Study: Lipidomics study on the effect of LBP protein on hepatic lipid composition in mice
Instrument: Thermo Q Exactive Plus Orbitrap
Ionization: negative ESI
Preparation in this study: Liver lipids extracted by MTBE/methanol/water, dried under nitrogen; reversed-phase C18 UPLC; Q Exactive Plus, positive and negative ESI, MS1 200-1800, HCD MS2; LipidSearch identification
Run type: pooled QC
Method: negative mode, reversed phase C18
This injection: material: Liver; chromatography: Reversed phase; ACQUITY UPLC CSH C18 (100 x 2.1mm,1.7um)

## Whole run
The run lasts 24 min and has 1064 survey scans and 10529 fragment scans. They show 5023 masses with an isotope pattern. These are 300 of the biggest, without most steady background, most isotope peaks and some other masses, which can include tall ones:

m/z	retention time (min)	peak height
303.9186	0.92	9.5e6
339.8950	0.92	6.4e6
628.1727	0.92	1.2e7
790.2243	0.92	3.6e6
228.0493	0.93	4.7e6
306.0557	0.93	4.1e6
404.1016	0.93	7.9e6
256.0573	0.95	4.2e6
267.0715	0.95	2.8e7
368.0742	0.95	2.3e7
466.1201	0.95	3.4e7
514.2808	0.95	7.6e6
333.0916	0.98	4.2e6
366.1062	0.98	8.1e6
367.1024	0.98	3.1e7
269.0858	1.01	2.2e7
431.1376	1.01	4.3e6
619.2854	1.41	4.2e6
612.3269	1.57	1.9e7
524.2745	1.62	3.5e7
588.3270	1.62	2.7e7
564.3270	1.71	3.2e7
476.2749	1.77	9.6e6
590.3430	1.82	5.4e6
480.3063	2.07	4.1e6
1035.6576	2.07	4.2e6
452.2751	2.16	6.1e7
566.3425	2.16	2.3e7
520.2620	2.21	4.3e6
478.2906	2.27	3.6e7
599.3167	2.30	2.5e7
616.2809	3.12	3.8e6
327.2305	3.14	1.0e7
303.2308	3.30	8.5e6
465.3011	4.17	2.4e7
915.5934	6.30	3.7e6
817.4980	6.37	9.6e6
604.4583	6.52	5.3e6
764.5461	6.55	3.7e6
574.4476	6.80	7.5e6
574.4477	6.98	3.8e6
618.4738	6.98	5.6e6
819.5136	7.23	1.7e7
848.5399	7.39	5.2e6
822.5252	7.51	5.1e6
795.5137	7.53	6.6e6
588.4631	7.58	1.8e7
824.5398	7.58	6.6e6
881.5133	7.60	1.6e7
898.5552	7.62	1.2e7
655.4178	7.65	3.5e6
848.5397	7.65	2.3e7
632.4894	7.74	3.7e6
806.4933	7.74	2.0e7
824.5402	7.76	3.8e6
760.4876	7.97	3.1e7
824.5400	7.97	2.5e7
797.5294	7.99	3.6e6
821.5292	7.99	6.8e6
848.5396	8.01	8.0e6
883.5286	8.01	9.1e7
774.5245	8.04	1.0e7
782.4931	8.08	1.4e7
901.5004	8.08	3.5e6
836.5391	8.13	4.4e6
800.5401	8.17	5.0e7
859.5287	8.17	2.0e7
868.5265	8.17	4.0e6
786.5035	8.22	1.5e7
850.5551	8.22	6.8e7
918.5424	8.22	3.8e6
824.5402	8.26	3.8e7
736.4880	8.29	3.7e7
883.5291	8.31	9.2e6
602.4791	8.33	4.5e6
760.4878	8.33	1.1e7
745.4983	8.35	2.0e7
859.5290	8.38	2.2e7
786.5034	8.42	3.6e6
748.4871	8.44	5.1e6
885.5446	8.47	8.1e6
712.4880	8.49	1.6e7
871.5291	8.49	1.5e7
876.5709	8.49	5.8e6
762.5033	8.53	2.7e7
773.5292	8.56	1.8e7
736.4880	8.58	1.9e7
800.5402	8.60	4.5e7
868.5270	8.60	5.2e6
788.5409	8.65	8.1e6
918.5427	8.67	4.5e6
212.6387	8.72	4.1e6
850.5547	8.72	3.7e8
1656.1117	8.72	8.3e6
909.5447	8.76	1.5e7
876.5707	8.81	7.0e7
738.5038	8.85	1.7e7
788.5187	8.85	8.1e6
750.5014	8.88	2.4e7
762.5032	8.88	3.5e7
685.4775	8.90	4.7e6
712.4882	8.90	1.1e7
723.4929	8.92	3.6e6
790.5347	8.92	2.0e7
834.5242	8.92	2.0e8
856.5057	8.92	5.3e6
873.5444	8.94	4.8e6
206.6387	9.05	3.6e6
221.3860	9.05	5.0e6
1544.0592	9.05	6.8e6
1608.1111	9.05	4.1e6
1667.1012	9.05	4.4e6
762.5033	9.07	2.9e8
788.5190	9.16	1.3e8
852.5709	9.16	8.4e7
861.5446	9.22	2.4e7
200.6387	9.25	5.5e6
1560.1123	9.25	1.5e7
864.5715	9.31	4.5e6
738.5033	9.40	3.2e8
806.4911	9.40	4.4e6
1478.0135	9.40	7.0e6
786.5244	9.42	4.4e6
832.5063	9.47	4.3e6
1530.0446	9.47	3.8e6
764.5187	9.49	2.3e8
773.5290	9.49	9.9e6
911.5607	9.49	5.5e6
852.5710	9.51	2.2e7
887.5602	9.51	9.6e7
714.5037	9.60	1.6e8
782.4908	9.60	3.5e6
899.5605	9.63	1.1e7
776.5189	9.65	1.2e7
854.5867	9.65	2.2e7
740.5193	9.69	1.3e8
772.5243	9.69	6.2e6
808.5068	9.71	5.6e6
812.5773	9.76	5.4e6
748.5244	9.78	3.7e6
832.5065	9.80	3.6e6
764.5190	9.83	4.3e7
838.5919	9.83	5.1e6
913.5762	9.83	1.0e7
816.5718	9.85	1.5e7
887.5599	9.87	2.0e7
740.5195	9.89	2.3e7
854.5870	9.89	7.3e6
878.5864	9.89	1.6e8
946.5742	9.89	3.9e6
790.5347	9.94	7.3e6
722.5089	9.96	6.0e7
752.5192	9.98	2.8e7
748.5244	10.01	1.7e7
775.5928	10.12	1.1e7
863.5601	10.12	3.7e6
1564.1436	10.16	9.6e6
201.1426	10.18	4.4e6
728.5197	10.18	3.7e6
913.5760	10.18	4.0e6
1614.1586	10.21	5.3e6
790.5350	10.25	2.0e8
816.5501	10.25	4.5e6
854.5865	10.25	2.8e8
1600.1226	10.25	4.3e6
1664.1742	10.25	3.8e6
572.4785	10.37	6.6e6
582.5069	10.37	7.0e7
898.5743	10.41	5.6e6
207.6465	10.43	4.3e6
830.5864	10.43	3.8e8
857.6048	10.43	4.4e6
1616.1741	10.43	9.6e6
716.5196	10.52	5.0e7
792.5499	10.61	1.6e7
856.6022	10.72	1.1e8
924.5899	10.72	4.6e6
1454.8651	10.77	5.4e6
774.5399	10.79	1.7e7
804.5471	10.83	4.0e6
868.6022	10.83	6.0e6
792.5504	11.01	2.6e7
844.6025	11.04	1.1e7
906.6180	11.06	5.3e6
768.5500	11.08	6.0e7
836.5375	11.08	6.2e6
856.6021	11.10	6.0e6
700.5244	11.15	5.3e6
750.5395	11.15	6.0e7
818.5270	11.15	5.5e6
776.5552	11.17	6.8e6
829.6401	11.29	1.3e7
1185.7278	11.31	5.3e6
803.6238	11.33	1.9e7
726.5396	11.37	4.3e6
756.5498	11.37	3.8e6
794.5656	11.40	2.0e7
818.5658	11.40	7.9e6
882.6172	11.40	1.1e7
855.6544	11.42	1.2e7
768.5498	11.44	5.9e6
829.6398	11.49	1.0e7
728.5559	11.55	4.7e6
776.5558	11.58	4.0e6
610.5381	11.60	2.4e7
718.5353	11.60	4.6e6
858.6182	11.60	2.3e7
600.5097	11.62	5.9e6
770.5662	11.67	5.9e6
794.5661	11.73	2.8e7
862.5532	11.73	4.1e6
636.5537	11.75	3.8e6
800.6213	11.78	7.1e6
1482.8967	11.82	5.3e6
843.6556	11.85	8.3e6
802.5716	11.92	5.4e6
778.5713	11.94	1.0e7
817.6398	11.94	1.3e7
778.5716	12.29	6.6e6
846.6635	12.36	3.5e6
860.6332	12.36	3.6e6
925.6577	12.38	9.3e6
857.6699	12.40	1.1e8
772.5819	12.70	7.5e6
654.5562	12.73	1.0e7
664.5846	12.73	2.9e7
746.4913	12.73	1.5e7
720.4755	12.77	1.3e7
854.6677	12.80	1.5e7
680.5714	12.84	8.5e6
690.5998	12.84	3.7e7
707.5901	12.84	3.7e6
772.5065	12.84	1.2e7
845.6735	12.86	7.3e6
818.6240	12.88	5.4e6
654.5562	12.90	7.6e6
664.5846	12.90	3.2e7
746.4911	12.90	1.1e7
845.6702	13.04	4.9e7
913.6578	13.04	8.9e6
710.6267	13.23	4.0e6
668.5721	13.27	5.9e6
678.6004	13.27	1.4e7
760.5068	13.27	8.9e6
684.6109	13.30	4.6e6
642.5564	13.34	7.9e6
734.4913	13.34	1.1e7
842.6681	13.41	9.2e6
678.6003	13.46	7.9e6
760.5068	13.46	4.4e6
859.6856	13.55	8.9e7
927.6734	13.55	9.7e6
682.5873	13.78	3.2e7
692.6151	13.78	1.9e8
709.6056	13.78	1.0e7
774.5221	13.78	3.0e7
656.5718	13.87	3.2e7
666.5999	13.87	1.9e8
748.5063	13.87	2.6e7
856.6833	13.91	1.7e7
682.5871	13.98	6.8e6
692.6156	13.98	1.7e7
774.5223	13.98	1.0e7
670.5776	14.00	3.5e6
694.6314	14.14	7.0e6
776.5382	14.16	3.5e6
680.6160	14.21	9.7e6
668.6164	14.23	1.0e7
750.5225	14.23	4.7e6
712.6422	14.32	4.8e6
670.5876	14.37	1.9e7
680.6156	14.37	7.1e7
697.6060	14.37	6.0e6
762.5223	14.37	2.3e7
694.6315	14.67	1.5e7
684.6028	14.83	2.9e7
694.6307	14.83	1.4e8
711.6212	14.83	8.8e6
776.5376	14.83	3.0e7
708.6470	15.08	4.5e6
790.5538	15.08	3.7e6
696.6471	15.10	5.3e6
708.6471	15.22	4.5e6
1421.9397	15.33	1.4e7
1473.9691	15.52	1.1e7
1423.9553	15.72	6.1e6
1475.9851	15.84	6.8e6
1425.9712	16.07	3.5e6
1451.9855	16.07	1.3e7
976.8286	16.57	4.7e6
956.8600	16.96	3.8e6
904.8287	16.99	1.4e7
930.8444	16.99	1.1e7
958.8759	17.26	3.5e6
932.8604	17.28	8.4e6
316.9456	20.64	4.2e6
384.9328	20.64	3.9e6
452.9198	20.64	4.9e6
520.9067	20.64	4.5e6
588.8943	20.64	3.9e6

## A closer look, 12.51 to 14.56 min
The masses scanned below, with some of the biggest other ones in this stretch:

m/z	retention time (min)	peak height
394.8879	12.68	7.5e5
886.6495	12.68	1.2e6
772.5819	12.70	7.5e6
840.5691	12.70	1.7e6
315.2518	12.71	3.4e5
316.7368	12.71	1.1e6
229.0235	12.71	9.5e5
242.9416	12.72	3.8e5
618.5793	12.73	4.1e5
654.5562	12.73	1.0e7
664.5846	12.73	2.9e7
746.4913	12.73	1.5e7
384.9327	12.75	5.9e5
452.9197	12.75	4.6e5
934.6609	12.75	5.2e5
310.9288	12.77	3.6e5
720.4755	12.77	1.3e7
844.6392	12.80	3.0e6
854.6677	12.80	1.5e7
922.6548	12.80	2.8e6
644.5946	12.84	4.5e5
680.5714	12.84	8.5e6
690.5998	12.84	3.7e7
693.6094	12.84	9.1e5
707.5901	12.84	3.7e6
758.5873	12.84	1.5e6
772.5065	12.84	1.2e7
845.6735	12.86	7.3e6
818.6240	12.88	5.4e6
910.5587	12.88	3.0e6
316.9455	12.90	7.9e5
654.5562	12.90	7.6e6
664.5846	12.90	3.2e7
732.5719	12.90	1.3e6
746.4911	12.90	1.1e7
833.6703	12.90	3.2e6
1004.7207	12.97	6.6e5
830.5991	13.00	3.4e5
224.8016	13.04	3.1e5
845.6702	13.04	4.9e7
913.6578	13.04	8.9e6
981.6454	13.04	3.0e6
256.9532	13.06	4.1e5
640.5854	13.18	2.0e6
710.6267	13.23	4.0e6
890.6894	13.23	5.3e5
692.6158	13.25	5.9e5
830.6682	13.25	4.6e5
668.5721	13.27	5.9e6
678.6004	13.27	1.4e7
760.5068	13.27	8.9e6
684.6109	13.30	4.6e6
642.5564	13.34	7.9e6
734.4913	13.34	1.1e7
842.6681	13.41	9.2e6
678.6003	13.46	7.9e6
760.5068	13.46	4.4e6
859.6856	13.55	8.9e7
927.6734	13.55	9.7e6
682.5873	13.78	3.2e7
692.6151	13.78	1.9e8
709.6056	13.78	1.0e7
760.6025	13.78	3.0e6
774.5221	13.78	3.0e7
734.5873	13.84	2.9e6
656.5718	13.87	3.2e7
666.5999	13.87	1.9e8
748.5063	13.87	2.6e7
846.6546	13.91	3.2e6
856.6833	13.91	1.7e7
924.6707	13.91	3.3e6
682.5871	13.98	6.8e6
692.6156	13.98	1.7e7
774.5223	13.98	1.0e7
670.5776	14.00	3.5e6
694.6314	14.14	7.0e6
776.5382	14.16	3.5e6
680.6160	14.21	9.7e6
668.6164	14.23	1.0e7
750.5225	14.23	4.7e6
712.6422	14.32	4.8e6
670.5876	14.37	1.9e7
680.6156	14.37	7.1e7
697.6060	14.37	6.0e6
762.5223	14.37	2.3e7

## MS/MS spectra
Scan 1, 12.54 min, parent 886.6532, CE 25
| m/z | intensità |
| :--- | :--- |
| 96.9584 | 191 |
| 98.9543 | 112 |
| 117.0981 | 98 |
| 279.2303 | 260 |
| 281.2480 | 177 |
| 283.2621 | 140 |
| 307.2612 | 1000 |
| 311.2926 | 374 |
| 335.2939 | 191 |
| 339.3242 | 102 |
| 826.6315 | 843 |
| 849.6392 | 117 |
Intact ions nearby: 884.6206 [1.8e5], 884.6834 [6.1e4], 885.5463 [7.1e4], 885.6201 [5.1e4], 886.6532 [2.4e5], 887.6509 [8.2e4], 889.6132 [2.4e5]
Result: A weak lead: PC 40:2, C48H92NO8P, [M+HCOO]-. Estimated probability 0.51.
Annotated peaks:
  279.2303 C18H31O2-
  283.2621 C18H35O2-
  307.2612 C20H35O2-
  311.2926 C20H39O2-
  335.2939 C22H39O2-
  339.3242 C22H43O2-

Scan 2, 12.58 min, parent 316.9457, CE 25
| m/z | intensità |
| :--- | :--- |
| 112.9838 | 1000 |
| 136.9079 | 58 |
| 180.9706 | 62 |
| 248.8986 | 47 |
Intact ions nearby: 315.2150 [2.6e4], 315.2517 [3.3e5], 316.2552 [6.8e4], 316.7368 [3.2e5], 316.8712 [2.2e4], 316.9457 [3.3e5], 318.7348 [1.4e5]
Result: Likely inorganic or metal-containing ion. Estimated probability 0.80. The spectrum may be mixed.

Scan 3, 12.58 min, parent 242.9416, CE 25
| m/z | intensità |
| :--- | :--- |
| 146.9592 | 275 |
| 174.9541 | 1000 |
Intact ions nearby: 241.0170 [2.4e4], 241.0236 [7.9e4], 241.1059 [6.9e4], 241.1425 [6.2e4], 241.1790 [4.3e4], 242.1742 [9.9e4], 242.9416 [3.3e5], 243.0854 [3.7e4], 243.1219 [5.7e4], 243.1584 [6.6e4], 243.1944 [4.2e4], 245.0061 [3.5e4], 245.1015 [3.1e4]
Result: Likely inorganic or metal-containing ion. A better scan would help confirm this. Estimated probability 0.78.

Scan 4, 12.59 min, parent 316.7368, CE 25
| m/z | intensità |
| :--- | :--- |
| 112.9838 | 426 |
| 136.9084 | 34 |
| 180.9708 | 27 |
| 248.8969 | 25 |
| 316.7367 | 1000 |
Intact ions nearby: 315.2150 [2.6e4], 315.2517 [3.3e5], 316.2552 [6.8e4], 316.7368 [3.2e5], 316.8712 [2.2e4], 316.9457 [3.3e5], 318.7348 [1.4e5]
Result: Likely inorganic or metal-containing ion. Estimated probability 0.80. The spectrum may be mixed.

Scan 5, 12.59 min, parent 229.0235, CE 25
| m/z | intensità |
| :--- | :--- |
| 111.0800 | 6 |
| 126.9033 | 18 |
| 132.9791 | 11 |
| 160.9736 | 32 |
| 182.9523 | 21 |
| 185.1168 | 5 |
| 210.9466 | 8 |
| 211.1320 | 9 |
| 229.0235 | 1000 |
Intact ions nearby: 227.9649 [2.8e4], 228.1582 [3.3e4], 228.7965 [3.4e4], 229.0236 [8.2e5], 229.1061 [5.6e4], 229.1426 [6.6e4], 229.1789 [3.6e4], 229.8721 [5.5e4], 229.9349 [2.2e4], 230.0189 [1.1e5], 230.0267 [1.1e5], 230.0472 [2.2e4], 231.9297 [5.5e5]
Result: Likely inorganic or metal-containing ion. Estimated probability 0.80.

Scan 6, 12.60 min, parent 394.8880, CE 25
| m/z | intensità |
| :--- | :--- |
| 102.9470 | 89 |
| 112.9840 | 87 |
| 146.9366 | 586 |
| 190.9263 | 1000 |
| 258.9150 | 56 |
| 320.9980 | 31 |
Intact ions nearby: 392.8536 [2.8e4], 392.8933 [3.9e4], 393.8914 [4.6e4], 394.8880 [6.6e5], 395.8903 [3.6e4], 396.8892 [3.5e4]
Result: Likely inorganic or metal-containing ion. Estimated probability 0.80.

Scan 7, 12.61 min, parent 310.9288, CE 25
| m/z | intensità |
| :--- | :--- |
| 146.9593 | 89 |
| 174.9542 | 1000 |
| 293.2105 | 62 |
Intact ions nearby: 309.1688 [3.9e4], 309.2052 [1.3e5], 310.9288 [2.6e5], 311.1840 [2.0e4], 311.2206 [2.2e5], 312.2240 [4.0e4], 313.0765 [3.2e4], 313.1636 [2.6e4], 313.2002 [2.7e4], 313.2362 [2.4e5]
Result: Likely inorganic or metal-containing ion. Estimated probability 0.80.

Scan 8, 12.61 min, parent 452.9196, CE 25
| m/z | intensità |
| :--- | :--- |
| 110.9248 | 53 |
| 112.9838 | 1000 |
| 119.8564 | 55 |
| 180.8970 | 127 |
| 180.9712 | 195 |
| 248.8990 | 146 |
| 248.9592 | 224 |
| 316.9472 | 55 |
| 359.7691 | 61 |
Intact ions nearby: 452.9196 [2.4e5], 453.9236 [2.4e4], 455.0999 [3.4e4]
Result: Likely inorganic or metal-containing ion. Estimated probability 0.80.

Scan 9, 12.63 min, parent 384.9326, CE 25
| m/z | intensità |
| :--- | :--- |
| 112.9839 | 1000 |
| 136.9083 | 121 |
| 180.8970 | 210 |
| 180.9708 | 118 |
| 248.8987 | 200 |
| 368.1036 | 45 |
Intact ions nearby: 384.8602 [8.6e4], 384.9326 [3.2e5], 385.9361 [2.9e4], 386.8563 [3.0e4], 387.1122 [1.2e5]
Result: Likely inorganic or metal-containing ion. Estimated probability 0.80.

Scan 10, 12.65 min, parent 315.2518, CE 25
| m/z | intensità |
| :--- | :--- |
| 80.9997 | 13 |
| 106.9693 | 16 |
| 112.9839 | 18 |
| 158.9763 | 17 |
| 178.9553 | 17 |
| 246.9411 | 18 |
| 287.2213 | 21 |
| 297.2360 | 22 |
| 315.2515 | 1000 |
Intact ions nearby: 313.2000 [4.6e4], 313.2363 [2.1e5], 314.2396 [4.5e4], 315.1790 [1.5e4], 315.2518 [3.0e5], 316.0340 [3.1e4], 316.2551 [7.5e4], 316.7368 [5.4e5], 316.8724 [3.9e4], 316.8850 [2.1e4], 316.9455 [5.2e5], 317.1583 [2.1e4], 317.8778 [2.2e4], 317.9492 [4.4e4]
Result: Tentative composition C18H35O4-. A better scan would help confirm this.

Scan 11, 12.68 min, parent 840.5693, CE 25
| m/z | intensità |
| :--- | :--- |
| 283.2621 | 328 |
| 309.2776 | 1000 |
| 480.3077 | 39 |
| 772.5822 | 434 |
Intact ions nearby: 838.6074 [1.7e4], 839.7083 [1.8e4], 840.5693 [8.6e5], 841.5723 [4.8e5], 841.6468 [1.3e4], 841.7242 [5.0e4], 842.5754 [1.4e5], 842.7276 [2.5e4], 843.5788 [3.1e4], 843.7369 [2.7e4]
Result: Lipid PE 38:1 (C43H84NO8P, [M-H+HCOONa]-); chains and positions are not fixed. Another ion of the same compound would help confirm this. Estimated probability 0.90.
Annotated peaks:
  283.2621 C18H35O2-
  309.2776 C20H37O2-
  772.5822 C43H83NO8P- (CHNaO2 lost)

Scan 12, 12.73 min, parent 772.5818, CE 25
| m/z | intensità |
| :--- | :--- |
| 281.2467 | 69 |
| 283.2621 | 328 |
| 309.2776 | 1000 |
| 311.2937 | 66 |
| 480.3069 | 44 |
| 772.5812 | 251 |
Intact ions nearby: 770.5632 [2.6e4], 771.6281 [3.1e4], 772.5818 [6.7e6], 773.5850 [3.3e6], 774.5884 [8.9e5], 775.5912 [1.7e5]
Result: Comes out with scan 11, and the two masses fit one molecule, C43H84NO8P, as [M-H+HCOONa]- there and [M-H]- here. Lipid: PE 18:0_20:1 (C43H84NO8P, [M-H]-).
Annotated peaks:
  281.2467 C18H33O2-
  283.2621 C18H35O2-
  309.2776 C20H37O2-
  311.2937 C20H39O2-
  480.3069 C23H47NO7P-
  772.5812 C43H83NO8P- (precursor)

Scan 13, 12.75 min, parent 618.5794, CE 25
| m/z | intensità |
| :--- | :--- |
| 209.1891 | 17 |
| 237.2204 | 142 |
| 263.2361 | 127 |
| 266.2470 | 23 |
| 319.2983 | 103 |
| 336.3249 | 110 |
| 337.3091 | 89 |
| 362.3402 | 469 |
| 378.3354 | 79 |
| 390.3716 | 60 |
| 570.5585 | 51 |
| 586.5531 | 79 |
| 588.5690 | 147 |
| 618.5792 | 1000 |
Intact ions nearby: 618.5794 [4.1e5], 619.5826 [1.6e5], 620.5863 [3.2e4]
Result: The ion is C40H76NO3-. Estimated probability 1.00. Class: Sphingolipids.
Annotated peaks:
  237.2204 C16H29O-
  263.2361 C18H31O-
  266.2470 C17H32NO-
  319.2983 C22H39O-
  336.3249 C22H42NO-
  337.3091 C22H41O2-
  362.3402 C24H44NO-
  378.3354 C24H44NO2-
  390.3716 C26H48NO-
  570.5585 C39H72NO- (CH4O2 lost)
  586.5531 C39H72NO2- (CH4O lost)
  588.5690 C39H74NO2- (CH2O lost)
  618.5792 C40H76NO3- (precursor)

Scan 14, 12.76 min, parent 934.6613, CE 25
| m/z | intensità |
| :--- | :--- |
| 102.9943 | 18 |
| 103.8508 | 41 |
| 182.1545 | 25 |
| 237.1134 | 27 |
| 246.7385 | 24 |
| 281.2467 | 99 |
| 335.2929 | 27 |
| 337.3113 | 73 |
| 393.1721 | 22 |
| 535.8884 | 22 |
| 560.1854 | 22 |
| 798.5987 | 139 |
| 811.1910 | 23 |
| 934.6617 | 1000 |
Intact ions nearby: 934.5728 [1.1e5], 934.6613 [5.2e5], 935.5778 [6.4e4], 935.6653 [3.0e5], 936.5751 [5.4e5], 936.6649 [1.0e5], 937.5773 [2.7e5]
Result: Tentative composition C51H98ClNO9P-. Another ion of the same compound would help confirm this. Estimated probability 0.68.
Annotated peaks:
  182.1545 C11H20NO-
  237.1134 C16H15NO-•
  281.2467 C18H33O2-
  335.2929 C22H39O2-
  798.5987 C47H88ClO5P-•
  934.6617 C51H98ClNO9P- (precursor)

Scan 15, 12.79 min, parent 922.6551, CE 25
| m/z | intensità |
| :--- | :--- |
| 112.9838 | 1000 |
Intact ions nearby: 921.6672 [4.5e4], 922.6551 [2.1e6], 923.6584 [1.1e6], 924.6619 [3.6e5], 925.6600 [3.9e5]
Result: The ion is C50H93NNaO12-. Another ion of the same compound would help confirm this. Estimated probability 0.94.
Annotated peaks:
  112.9838 C2H2NaO4-

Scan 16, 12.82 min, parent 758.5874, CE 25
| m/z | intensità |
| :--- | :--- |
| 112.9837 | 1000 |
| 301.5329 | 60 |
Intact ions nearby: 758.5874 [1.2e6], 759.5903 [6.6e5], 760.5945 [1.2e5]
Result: The ion is C44H81NNaO7-. Another ion of the same compound would help confirm this. Much of the strong signal is not assigned to this ion.

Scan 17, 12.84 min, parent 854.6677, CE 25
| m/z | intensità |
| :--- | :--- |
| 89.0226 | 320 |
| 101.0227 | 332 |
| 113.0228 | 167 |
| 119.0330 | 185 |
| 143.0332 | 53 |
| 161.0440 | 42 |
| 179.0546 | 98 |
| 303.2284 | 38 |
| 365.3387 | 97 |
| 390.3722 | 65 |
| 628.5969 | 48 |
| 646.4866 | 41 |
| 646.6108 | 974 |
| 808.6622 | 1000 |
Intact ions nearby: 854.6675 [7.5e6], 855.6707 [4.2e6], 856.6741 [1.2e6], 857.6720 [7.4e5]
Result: The ion is C49H92NO10-. Estimated probability 1.00.
Annotated peaks:
  101.0227 C4H5O3-
  113.0228 C5H5O3-
  143.0332 C6H7O4-
  161.0440 C6H9O5-
  179.0546 C6H11O6-
  365.3387 C24H45O2-
  390.3722 C26H48NO-
  646.4866 C35H68NO9-
  646.6108 C42H80NO3-
  808.6622 C48H90NO8- (CH2O2 lost)

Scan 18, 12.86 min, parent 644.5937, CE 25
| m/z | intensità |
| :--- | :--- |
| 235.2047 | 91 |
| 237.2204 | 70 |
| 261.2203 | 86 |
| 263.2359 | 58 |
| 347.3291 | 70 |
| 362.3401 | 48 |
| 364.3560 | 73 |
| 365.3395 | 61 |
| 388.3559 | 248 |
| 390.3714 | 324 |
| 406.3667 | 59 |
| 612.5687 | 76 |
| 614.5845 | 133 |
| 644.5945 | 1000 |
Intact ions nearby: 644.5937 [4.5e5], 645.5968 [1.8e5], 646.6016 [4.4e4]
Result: The ion is C42H78NO3-. Estimated probability 1.00. Class: Sphingolipids.
Annotated peaks:
  235.2047 C16H27O-
  237.2204 C16H29O-
  261.2203 C18H29O-
  263.2359 C18H31O-
  347.3291 C24H43O-
  362.3401 C24H44NO-
  364.3560 C24H46NO-
  365.3395 C24H45O2-
  388.3559 C26H46NO-
  390.3714 C26H48NO-
  406.3667 C26H48NO2-
  612.5687 C41H74NO2- (CH4O lost)
  614.5845 C41H76NO2- (CH2O lost)
  644.5945 C42H78NO3- (precursor)

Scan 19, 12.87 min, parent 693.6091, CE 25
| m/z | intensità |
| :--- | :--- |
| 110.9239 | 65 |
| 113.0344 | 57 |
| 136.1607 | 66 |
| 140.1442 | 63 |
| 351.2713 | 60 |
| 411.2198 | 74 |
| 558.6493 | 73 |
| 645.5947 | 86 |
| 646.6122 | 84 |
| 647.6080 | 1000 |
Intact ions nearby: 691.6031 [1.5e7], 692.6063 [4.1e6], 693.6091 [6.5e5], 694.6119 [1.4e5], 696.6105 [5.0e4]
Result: Likely inorganic or metal-containing ion. Estimated probability 0.65.

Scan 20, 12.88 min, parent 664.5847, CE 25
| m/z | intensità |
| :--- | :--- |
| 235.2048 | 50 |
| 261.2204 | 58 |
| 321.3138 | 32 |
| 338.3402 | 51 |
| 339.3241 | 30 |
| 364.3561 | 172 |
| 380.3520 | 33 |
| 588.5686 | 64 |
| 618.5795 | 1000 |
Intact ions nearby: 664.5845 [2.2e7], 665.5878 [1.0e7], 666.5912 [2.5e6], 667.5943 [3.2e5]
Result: The ion is C41H78NO5-. Estimated probability 1.00.
Annotated peaks:
  235.2048 C16H27O-
  261.2204 C18H29O-
  338.3402 C22H44NO-
  364.3561 C24H46NO-
  588.5686 C39H74NO2- (C2H4O3 lost)
  618.5795 C40H76NO3- (CH2O2 lost)

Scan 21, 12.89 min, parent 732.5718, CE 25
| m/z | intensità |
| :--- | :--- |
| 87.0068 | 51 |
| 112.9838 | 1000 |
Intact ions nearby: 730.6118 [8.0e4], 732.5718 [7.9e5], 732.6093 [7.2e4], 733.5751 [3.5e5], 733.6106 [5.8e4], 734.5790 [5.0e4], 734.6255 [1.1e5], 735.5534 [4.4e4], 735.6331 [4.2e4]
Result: Appears at about the same time as scan 20, and the two masses fit one molecule, C40H77NO3, as [M+HCOO]- there and [M+HCOO+HCOONa]- here. That would make the ion C42H79NNaO7-.

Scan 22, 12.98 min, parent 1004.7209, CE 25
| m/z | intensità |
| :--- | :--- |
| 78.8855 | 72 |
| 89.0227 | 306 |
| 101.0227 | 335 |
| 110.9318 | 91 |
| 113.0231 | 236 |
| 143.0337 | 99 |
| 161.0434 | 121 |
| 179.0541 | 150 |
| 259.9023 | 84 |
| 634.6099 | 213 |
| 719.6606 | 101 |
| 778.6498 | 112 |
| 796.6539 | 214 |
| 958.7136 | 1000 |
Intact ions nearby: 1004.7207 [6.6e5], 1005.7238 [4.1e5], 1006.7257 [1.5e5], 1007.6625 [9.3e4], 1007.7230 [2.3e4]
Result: The ion is C54H102NO15-. Estimated probability 0.98.
Annotated peaks:
  101.0227 C4H5O3-
  113.0231 C5H5O3-
  143.0337 C6H7O4-
  161.0434 C6H9O5-
  179.0541 C6H11O6-
  634.6099 C41H80NO3-
  778.6498 C47H88NO7-
  796.6539 C51H88O6-•
  958.7136 C53H100NO13- (CH2O2 lost)

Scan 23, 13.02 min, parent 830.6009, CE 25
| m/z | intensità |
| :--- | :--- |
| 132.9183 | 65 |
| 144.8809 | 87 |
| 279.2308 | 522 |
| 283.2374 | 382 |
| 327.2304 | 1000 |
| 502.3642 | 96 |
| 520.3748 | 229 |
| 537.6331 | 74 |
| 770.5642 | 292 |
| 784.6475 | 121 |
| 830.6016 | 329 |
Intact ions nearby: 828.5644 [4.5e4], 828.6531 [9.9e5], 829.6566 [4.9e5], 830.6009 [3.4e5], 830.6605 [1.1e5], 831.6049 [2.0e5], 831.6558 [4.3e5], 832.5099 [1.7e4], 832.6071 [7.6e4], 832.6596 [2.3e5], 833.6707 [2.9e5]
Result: Likely the lipid PE O-42:4 (C47H88NO7P, [M+Na-2H]-). Another ion of the same compound would help confirm this. Estimated probability 0.82.
Annotated peaks:
  279.2308 C18H31O2-
  327.2304 C22H31O2-
  502.3642 C27H53NO5P-
  830.6016 C47H86NNaO7P- (precursor)

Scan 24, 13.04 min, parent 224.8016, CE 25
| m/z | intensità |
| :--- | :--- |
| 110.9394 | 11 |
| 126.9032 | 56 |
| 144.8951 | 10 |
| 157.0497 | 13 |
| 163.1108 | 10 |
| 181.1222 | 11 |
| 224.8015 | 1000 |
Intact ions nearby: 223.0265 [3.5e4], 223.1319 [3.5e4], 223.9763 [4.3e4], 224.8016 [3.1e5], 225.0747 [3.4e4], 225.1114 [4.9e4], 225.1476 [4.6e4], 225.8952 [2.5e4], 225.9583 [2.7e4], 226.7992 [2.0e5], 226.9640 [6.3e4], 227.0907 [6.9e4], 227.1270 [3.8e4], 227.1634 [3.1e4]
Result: Likely inorganic or metal-containing ion. A better scan would help confirm this. Estimated probability 0.78.

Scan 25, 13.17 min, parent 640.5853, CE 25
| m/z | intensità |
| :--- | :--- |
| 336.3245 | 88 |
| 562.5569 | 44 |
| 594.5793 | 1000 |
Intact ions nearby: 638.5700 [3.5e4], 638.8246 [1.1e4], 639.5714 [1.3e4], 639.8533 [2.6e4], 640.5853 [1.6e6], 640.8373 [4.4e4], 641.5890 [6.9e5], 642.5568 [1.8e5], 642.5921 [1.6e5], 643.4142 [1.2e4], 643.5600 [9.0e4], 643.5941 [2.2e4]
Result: The ion is C39H78NO5-. Estimated probability 1.00.
Annotated peaks:
  336.3245 C22H42NO-
  594.5793 C38H76NO3- (CH2O2 lost)

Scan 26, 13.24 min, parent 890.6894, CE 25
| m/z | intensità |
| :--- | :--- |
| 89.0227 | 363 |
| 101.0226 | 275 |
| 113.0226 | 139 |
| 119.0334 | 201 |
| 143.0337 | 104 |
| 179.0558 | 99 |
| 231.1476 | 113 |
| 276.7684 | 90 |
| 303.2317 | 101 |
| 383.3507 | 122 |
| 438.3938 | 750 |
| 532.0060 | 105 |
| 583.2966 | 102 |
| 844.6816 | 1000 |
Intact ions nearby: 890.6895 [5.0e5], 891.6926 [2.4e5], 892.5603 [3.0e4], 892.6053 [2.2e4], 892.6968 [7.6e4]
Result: Tentative composition C49H96NO12-. Another ion of the same compound would help confirm this.

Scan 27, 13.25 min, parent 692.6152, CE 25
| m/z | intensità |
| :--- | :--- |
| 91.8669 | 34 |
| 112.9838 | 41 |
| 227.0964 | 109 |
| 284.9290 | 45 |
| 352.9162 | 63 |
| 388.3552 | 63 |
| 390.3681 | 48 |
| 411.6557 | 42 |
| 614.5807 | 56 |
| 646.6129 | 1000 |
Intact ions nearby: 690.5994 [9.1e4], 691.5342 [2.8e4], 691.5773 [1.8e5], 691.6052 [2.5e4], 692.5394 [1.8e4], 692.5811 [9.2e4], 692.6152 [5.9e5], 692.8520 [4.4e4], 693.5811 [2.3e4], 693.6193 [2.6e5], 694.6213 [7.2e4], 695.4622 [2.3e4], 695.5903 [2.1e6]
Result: The ion is C43H82NO5-. A better scan would help confirm this.

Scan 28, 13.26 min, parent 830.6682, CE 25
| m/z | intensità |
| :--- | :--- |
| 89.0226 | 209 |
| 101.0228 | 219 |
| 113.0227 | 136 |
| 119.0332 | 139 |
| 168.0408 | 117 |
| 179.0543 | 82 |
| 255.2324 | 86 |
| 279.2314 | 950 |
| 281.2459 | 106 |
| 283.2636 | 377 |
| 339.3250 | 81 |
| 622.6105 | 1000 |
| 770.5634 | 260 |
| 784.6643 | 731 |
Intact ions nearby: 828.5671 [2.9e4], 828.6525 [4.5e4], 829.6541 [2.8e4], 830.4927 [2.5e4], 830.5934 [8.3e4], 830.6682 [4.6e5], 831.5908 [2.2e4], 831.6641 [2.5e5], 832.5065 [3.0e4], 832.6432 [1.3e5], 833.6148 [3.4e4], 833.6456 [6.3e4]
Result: The ion is C47H92NO10-. Estimated probability 0.98. Class: Sphingolipids.
Annotated peaks:
  101.0228 C4H5O3-
  113.0227 C5H5O3-
  119.0332 C4H7O4-
  168.0408 C8H8O4-•
  179.0543 C6H11O6-
  279.2314 C18H31O2-
  281.2459 C18H33O2-
  339.3250 C22H43O2-
  622.6105 C40H80NO3-

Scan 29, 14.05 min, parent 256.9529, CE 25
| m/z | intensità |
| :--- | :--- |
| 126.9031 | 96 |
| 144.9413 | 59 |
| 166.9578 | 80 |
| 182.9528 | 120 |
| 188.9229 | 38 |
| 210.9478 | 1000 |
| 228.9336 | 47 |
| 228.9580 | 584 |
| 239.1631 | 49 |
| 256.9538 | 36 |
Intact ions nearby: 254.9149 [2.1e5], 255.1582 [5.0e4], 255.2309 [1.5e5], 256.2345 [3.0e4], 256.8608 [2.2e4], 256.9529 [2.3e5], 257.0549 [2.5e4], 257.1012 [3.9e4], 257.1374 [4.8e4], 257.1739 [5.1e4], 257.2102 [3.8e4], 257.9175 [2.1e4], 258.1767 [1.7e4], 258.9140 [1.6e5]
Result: Likely inorganic or metal-containing ion. Estimated probability 0.80.

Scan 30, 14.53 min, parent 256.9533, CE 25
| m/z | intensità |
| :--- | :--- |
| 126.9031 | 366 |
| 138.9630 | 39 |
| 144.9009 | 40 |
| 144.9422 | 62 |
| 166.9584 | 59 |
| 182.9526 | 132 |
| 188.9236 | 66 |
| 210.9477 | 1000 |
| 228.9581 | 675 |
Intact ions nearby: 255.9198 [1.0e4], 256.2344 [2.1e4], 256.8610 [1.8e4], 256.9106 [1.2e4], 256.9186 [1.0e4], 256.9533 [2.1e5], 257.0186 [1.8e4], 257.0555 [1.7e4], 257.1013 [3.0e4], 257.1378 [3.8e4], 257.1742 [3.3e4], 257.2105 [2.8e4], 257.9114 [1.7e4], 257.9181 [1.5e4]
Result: Likely inorganic or metal-containing ion. Estimated probability 0.80.

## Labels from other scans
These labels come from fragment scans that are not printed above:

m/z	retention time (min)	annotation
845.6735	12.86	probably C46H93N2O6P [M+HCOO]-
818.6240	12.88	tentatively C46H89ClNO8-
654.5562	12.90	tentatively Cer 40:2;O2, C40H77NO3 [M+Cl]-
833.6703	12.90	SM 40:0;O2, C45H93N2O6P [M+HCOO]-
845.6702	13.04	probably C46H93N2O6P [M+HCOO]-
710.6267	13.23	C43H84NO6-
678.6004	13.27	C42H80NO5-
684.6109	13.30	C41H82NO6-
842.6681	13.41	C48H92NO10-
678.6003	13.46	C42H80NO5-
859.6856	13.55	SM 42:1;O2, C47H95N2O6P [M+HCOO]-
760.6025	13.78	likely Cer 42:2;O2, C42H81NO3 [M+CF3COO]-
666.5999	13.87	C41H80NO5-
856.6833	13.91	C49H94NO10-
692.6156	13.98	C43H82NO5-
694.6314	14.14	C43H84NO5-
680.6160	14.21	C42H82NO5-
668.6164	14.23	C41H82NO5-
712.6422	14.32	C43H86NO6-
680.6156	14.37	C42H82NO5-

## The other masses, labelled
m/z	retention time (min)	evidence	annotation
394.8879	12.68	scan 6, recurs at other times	probably an inorganic or metal-containing ion (perhaps background, or a peak's tail)
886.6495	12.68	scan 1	tentatively PC 40:2, C48H92NO8P [M+HCOO]-
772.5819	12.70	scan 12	PE 18:0_20:1, C43H84NO8P [M-H]-
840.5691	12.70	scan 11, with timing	probably [M-H+HCOONa]- of the molecule that gives 772.5819 (PE 18:0_20:1)
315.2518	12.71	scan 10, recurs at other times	tentatively C18H35O4- (perhaps background, or a peak's tail)
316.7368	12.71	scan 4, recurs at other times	probably an inorganic or metal-containing ion (perhaps background, or a peak's tail)
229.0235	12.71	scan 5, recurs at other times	probably an inorganic or metal-containing ion (perhaps background, or a peak's tail)
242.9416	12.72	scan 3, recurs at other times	probably an inorganic or metal-containing ion (perhaps background, or a peak's tail)
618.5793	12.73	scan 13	C40H76NO3-, which with 664.5846 and 654.5562 fits [M-H]- of C40H77NO3
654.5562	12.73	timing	probably [M+Cl]- of the molecule that gives 618.5793 (C40H77NO3)
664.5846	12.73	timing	probably [M+HCOO]- of the molecule that gives 618.5793 (C40H77NO3)
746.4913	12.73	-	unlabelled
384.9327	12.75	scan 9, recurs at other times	probably an inorganic or metal-containing ion (perhaps background, or a peak's tail)
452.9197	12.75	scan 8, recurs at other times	probably an inorganic or metal-containing ion (perhaps background, or a peak's tail)
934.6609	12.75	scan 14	tentatively C51H98ClNO9P-
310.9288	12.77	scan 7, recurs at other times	probably an inorganic or metal-containing ion (perhaps background, or a peak's tail)
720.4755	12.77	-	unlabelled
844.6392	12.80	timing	probably [M+Cl]- of the molecule that gives 854.6677 (C48H91NO8)
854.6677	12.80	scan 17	C49H92NO10-, which with 844.6392 and 922.6548 fits [M+HCOO]- of C48H91NO8
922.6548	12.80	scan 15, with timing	probably [M+HCOO+HCOONa]- of the molecule that gives 854.6677 (C48H91NO8)
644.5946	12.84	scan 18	C42H78NO3-, which with 690.5998, 680.5714 and 707.5901 fits [M-H]- of C42H79NO3
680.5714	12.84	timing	probably [M+Cl]- of the molecule that gives 644.5946 (C42H79NO3)
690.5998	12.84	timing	probably [M+HCOO]- of the molecule that gives 644.5946 (C42H79NO3)
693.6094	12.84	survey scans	probably an isotope peak of 690.5998
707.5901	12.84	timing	probably [M+NO3]- of the molecule that gives 644.5946 (C42H79NO3)
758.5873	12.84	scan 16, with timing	probably C44H81NNaO7- (the spectrum may be mixed), though it may just be [M+CF3COO]- of the molecule that gives 644.5946 (C42H79NO3)
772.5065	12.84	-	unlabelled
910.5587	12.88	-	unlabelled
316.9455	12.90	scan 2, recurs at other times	probably an inorganic or metal-containing ion (perhaps background, or a peak's tail)
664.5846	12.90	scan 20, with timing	probably [M+HCOO]- of the molecule that gives 654.5562 (tentatively Cer 40:2;O2)
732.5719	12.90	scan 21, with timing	tentatively C42H79NNaO7- (the spectrum may be mixed), though it may just be [M+CF3COO]- of the molecule that gives 654.5562 (tentatively Cer 40:2;O2)
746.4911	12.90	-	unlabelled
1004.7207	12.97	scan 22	C54H102NO15-
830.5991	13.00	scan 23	likely PE O-42:4, C47H88NO7P [M+Na-2H]-
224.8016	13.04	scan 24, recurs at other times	probably an inorganic or metal-containing ion (perhaps background, or a peak's tail)
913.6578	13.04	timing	probably [M+HCOO+HCOONa]- of the molecule that gives 845.6702 (C46H93N2O6P)
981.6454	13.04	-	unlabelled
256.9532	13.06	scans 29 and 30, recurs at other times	probably an inorganic or metal-containing ion (perhaps background, or a peak's tail)
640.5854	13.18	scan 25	C39H78NO5-
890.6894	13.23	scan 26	tentatively C49H96NO12-
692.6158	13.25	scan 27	probably C43H82NO5-
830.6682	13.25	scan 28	C47H92NO10-
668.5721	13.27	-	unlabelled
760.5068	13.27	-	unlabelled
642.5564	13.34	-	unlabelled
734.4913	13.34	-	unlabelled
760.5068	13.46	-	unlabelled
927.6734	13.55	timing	probably [M+HCOO+HCOONa]- of the molecule that gives 859.6856 (SM 42:1;O2)
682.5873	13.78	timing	probably [M+Cl]- of the molecule that gives 760.6025 (likely Cer 42:2;O2)
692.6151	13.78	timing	probably [M+HCOO]- of the molecule that gives 760.6025 (likely Cer 42:2;O2)
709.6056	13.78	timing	probably [M+NO3]- of the molecule that gives 760.6025 (likely Cer 42:2;O2)
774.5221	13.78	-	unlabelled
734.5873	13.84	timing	probably [M+HCOO+HCOONa]- of the molecule that gives 666.5999 (C40H79NO3)
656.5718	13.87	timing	probably [M+Cl]- of the molecule that gives 666.5999 (C40H79NO3)
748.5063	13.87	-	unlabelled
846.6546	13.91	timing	probably [M+Cl]- of the molecule that gives 856.6833 (C48H93NO8)
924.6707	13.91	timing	probably [M+HCOO+HCOONa]- of the molecule that gives 856.6833 (C48H93NO8)
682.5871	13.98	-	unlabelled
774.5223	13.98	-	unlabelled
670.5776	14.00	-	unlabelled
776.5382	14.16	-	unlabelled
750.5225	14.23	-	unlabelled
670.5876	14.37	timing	probably [M+Cl]- of the molecule that gives 680.6156 (C41H81NO3)
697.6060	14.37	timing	probably [M+NO3]- of the molecule that gives 680.6156 (C41H81NO3)
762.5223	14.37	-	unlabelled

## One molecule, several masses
- At 12.70 min, 2 masses probably come from one molecule, PE 18:0_20:1 (C43H84NO8P): 772.5819 [M-H]- and 840.5691 [M-H+HCOONa]-.
- At 12.73 min, 3 masses probably come from one molecule, C40H77NO3: 618.5793 [M-H]-, 664.5846 [M+HCOO]- and 654.5562 [M+Cl]-.
- At 12.80 min, 3 masses probably come from one molecule, C48H91NO8: 854.6677 [M+HCOO]-, 844.6392 [M+Cl]- and 922.6548 [M+HCOO+HCOONa]-.
- At 12.84 min, 4 masses probably come from one molecule, C42H79NO3: 644.5946 [M-H]-, 690.5998 [M+HCOO]-, 680.5714 [M+Cl]- and 707.5901 [M+NO3]-.
- At 12.90 min, 2 masses probably come from one molecule, tentatively Cer 40:2;O2 (C40H77NO3): 654.5562 [M+Cl]- and 664.5846 [M+HCOO]-.
- At 13.04 min, 2 masses probably come from one molecule, C46H93N2O6P: 845.6702 [M+HCOO]- and 913.6578 [M+HCOO+HCOONa]-.
- At 13.55 min, 2 masses probably come from one molecule, SM 42:1;O2 (C47H95N2O6P): 859.6856 [M+HCOO]- and 927.6734 [M+HCOO+HCOONa]-.
- At 13.78 min, 4 masses probably come from one molecule, likely Cer 42:2;O2 (C42H81NO3): 760.6025 [M+CF3COO]-, 692.6151 [M+HCOO]-, 682.5873 [M+Cl]- and 709.6056 [M+NO3]-.
- At 13.87 min, 3 masses probably come from one molecule, C40H79NO3: 666.5999 [M+HCOO]-, 656.5718 [M+Cl]- and 734.5873 [M+HCOO+HCOONa]-.
- At 13.91 min, 3 masses probably come from one molecule, C48H93NO8: 856.6833 [M+HCOO]-, 846.6546 [M+Cl]- and 924.6707 [M+HCOO+HCOONa]-.
- At 14.37 min, 3 masses probably come from one molecule, C41H81NO3: 680.6156 [M+HCOO]-, 670.5876 [M+Cl]- and 697.6060 [M+NO3]-.